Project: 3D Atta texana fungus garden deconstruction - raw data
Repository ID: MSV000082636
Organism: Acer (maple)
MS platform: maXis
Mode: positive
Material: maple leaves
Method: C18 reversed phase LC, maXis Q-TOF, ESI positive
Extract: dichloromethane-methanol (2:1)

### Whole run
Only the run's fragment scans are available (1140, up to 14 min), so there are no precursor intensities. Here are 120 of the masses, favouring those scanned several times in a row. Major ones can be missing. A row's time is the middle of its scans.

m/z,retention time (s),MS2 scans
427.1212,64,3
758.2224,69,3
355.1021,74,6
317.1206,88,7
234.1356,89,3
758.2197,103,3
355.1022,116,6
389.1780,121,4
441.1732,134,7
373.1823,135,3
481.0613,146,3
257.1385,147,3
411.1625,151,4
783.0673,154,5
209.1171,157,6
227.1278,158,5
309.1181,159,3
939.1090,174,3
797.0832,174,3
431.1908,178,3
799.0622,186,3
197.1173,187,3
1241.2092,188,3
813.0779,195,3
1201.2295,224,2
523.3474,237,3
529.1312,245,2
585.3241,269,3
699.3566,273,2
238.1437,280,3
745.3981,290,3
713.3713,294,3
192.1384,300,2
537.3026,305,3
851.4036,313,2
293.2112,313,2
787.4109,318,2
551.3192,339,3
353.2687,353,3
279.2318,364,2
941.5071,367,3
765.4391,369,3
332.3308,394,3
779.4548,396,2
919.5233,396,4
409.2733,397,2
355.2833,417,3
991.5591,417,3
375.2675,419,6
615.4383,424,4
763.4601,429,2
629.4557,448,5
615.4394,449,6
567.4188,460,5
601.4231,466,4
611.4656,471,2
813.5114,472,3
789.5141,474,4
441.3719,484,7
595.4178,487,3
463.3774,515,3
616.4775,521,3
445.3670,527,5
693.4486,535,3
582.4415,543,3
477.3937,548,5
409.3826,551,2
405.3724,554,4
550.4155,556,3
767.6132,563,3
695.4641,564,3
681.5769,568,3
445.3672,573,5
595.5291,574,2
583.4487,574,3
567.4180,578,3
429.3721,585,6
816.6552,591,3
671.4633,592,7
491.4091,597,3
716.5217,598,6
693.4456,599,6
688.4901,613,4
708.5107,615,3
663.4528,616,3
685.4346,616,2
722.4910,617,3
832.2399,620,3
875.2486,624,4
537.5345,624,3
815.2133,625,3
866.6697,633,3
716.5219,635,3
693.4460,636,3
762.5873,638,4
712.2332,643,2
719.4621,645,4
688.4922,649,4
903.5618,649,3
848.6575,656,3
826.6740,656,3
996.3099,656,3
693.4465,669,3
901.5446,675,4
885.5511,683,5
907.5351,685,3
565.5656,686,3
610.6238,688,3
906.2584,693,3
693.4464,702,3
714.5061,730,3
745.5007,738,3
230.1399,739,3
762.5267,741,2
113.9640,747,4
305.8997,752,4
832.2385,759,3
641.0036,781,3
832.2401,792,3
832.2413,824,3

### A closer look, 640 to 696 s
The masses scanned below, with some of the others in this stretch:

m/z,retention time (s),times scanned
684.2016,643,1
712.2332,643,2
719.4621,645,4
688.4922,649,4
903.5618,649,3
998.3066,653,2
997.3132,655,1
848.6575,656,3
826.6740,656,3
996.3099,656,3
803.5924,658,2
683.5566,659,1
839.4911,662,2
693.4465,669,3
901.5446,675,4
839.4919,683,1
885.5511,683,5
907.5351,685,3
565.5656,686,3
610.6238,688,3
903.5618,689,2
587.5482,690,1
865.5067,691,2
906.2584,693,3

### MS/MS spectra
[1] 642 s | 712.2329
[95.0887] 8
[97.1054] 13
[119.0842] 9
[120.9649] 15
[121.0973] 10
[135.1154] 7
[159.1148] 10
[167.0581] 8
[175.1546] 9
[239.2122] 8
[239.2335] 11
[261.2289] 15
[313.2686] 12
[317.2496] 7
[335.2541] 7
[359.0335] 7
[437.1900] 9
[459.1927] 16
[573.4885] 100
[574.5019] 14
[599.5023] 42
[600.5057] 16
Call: Reads as siloxane background ion. This scan alone may not settle the call. (p = 0.93)

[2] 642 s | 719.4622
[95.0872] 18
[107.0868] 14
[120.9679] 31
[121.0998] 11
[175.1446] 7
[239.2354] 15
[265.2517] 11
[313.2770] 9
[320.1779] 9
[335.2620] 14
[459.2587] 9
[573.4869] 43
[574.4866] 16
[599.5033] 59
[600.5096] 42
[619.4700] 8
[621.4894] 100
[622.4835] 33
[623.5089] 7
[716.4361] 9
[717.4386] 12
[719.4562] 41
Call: Ion formula probably C39H69NaO8P+. This scan alone may not settle the call.

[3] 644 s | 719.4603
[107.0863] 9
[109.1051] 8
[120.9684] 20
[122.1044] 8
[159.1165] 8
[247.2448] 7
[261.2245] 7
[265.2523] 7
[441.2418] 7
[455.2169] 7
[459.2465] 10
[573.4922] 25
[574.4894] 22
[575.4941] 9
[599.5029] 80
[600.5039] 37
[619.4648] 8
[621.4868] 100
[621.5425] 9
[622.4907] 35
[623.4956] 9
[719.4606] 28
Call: Likely formula C39H69O8P ([M+Na]+, ion C39H69NaO8P+). (p = 0.90).
Peak assignments:
107.0863 C8H11+
120.9684 C2H2O4P+
159.1165 C12H15+
265.2523 C18H33O+
441.2418 C23H38O6P+
455.2169 C21H37NaO7P+
459.2465 C21H41NaO7P+
599.5029 C37H68NaO4+
621.4868 C39H66NaO4+ (loss of H3PO4)
719.4606 C39H69NaO8P+ precursor

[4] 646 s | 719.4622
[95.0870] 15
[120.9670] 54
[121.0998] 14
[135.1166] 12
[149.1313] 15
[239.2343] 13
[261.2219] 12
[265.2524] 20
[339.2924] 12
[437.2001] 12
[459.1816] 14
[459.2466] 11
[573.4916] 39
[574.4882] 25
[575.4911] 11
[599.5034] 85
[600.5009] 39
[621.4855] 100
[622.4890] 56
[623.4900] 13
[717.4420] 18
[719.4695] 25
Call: Likely formula C39H69O8P ([M+Na]+, ion C39H69NaO8P+).

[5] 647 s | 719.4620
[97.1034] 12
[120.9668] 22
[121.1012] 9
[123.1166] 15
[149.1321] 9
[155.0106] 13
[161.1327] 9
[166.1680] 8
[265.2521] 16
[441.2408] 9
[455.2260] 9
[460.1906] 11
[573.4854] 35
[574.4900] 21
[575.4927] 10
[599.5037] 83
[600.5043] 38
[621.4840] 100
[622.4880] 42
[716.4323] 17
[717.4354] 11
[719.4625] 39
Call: Likely formula C39H69O8P ([M+Na]+, ion C39H69NaO8P+). This scan alone may not settle the call. (p = 0.81).
Peak assignments:
121.1012 C9H13+
123.1166 C9H15+
149.1321 C11H17+
161.1327 C12H17+
265.2521 C18H33O+
441.2408 C23H38O6P+
599.5037 C37H68NaO4+
621.4840 C39H66NaO4+ (loss of H3PO4)
719.4625 C39H69NaO8P+ precursor

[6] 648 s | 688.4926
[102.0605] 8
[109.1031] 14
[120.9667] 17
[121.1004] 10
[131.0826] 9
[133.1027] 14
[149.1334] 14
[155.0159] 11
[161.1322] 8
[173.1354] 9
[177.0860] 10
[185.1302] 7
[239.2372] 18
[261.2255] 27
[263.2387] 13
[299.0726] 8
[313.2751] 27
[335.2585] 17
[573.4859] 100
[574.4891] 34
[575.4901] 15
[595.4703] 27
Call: Ion formula probably C37H71NO8P+. (p = 0.75).
Peak assignments:
121.1004 C9H13+
149.1334 C11H17+
161.1322 C12H17+
239.2372 C16H31O+
313.2751 C19H37O3+
335.2585 C21H35O3+
595.4703 C32H68O7P+ (loss of C5H3NO)

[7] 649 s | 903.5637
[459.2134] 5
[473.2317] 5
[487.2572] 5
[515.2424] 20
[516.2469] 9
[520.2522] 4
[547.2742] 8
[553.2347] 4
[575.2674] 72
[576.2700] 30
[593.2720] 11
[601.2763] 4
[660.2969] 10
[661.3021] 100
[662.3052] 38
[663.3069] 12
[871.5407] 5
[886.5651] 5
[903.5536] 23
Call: Ion formula probably C55H75N4O7+. This scan alone may not settle the call. (p = 0.72).
Peak assignments:
553.2347 C33H33N2O6+
575.2674 C35H35N4O4+
660.2969 C41H42NO7+
661.3021 C39H41N4O6+
871.5407 C54H71N4O6+ (loss of CH4O)
903.5536 C55H75N4O7+ precursor

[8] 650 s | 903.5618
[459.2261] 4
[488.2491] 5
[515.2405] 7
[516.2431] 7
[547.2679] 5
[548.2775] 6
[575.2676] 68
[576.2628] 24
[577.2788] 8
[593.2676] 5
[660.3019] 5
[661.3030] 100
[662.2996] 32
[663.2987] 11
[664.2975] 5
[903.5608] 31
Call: Ion formula probably C55H75N4O7+. This scan alone may not settle the call. (p = 0.74).
Peak assignments:
547.2679 C33H39O7+
575.2676 C35H35N4O4+
576.2628 C36H36N2O5+•
593.2676 C36H37N2O6+
661.3030 C39H41N4O6+
662.2996 C40H42N2O7+•
903.5608 C55H75N4O7+ precursor

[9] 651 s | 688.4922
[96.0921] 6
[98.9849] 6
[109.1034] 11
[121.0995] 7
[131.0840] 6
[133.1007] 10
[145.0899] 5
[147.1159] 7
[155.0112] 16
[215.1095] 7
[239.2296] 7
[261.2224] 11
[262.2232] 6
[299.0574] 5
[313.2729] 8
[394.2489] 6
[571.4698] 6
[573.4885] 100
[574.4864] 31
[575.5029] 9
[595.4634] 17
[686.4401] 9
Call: Ion formula probably C37H71NO8P+. (p = 0.75).
Peak assignments:
98.9849 H4O4P+
133.1007 C10H13+
155.0112 C3H8O5P+
261.2224 C18H29O+
313.2729 C19H37O3+
574.4864 C36H64NO4+

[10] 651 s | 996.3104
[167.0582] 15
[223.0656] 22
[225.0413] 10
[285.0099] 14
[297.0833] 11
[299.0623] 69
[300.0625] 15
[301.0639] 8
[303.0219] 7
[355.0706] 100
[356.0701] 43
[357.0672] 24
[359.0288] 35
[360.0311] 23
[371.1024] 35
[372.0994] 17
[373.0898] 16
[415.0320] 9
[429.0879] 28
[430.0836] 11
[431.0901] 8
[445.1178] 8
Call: Reads as siloxane background ion. (p = 0.95)

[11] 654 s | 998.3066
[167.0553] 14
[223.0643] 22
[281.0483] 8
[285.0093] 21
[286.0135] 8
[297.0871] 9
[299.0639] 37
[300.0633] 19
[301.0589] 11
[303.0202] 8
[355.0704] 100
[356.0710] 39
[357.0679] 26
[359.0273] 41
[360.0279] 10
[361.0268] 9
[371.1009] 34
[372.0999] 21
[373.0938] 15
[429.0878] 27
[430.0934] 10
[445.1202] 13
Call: Reads as siloxane background ion. (p = 0.95)

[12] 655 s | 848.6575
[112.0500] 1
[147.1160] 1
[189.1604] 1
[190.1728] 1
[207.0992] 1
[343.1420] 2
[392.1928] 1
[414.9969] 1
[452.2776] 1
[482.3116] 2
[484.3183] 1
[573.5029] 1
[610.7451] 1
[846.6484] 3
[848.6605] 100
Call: Ion formula probably C48H91NNaO9+. This ion alone may not settle the call.

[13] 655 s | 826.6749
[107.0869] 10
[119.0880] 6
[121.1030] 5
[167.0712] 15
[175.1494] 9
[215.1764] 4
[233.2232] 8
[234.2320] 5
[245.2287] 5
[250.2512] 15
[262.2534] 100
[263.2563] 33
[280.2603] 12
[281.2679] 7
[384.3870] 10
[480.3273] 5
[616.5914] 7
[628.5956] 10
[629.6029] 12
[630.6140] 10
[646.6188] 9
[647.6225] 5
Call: Likely the lipid HexCer 42:2;O3 (C48H91NO9, [M+H]+). (p = 0.77).
Peak assignments:
167.0712 C9H11O3+
262.2534 C18H32N+
616.5914 C37H78NO5+
628.5956 C46H76+•
629.6029 C46H77+

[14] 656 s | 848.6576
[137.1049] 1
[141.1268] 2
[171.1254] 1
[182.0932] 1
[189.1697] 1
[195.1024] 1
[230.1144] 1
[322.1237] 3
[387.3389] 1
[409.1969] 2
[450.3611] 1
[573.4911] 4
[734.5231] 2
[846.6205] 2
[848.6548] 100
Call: Appears at about the same time as scan 13, and the two masses fit one molecule, C48H91NO9, as [M+H]+ there and [M+Na]+ here. So this ion is probably C48H91NNaO9+.

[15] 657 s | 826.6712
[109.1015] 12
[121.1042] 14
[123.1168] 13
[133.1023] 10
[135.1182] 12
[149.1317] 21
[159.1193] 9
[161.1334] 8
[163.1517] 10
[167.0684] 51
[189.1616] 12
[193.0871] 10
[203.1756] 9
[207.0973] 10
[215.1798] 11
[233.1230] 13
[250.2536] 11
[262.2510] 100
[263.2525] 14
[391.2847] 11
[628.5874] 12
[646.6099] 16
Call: Ion formula probably C48H92NO9+. This scan alone may not settle the call.

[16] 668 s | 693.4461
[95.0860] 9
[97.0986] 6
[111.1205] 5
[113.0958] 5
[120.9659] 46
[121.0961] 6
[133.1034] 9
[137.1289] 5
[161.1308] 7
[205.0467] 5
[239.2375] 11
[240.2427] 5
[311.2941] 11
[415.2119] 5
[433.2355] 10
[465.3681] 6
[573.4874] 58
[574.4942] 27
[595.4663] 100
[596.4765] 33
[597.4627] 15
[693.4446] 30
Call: Composition C37H67NaO8P+; not identified further.

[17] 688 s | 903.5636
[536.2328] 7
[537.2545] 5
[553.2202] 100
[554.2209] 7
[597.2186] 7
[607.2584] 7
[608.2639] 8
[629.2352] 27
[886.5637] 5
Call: Ion formula probably C55H75N4O7+. This scan alone may not settle the call. (p = 0.72).
Peak assignments:
553.2202 C34H33O7+
607.2584 C35H35N4O6+
608.2639 C37H38NO7+

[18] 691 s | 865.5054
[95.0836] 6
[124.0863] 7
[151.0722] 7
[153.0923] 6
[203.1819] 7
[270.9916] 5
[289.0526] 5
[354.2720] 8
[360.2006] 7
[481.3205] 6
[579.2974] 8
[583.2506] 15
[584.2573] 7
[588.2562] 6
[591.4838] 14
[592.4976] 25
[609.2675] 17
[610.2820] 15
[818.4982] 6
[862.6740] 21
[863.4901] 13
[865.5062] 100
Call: Ion formula probably C48H74NaO12+. (p = 0.59).
Peak assignments:
151.0722 C7H12NaO2+
289.0526 C9H14NaO9+
579.2974 C34H43O8+
583.2506 C30H40NaO10+
584.2573 C30H41NaO10+•
591.4838 C33H67O8+
609.2675 C32H42NaO10+
818.4982 C47H71NaO10+•
865.5062 C48H74NaO12+ precursor

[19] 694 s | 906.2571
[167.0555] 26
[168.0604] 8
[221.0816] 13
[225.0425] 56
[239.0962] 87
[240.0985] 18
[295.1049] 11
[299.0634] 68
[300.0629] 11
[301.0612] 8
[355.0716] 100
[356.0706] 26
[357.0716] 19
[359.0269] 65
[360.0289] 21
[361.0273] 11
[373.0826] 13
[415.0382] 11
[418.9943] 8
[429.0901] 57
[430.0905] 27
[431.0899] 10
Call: Reads as siloxane background ion. (p = 0.95)

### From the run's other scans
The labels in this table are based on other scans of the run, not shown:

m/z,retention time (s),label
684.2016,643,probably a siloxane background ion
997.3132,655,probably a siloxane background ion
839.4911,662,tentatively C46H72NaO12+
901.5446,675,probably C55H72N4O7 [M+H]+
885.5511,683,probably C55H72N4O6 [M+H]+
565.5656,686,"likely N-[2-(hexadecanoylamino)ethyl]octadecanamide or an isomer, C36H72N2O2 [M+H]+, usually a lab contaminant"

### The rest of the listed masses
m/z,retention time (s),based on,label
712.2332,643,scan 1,probably a siloxane background ion
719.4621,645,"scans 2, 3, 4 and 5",probably C39H69O8P [M+Na]+
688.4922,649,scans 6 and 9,tentatively C37H71NO8P+
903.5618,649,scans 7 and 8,tentatively C55H75N4O7+
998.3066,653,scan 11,probably a siloxane background ion
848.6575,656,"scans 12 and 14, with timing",probably [M+Na]+ of the molecule that gives 826.6740 (likely HexCer 42:2;O3)
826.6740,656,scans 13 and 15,"likely HexCer 42:2;O3, C48H91NO9 [M+H]+"
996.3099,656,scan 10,probably a siloxane background ion
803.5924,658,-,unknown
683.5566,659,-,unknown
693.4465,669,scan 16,probably C37H67NaO8P+
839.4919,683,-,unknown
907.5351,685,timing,probably [M+Na]+ of the molecule that gives 885.5511 (C55H72N4O6)
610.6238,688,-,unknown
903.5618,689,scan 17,tentatively C55H75N4O7+
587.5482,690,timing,"probably [M+Na]+ of the molecule that gives 565.5656 (likely N-[2-(hexadecanoylamino)ethyl]octadecanamide or an isomer), usually a lab contaminant"
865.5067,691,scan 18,tentatively C48H74NaO12+
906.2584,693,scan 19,probably a siloxane background ion

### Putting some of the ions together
- At 656 s, 2 masses probably come from one molecule, likely HexCer 42:2;O3 (C48H91NO9): 826.6740 [M+H]+ and 848.6575 [M+Na]+.
- At 683 s, 2 masses probably come from one molecule, C55H72N4O6: 885.5511 [M+H]+ and 907.5351 [M+Na]+.
- At 686 s, 2 masses probably come from one molecule, likely N-[2-(hexadecanoylamino)ethyl]octadecanamide or an isomer (C36H72N2O2), usually a lab contaminant: 565.5656 [M+H]+ and 587.5482 [M+Na]+.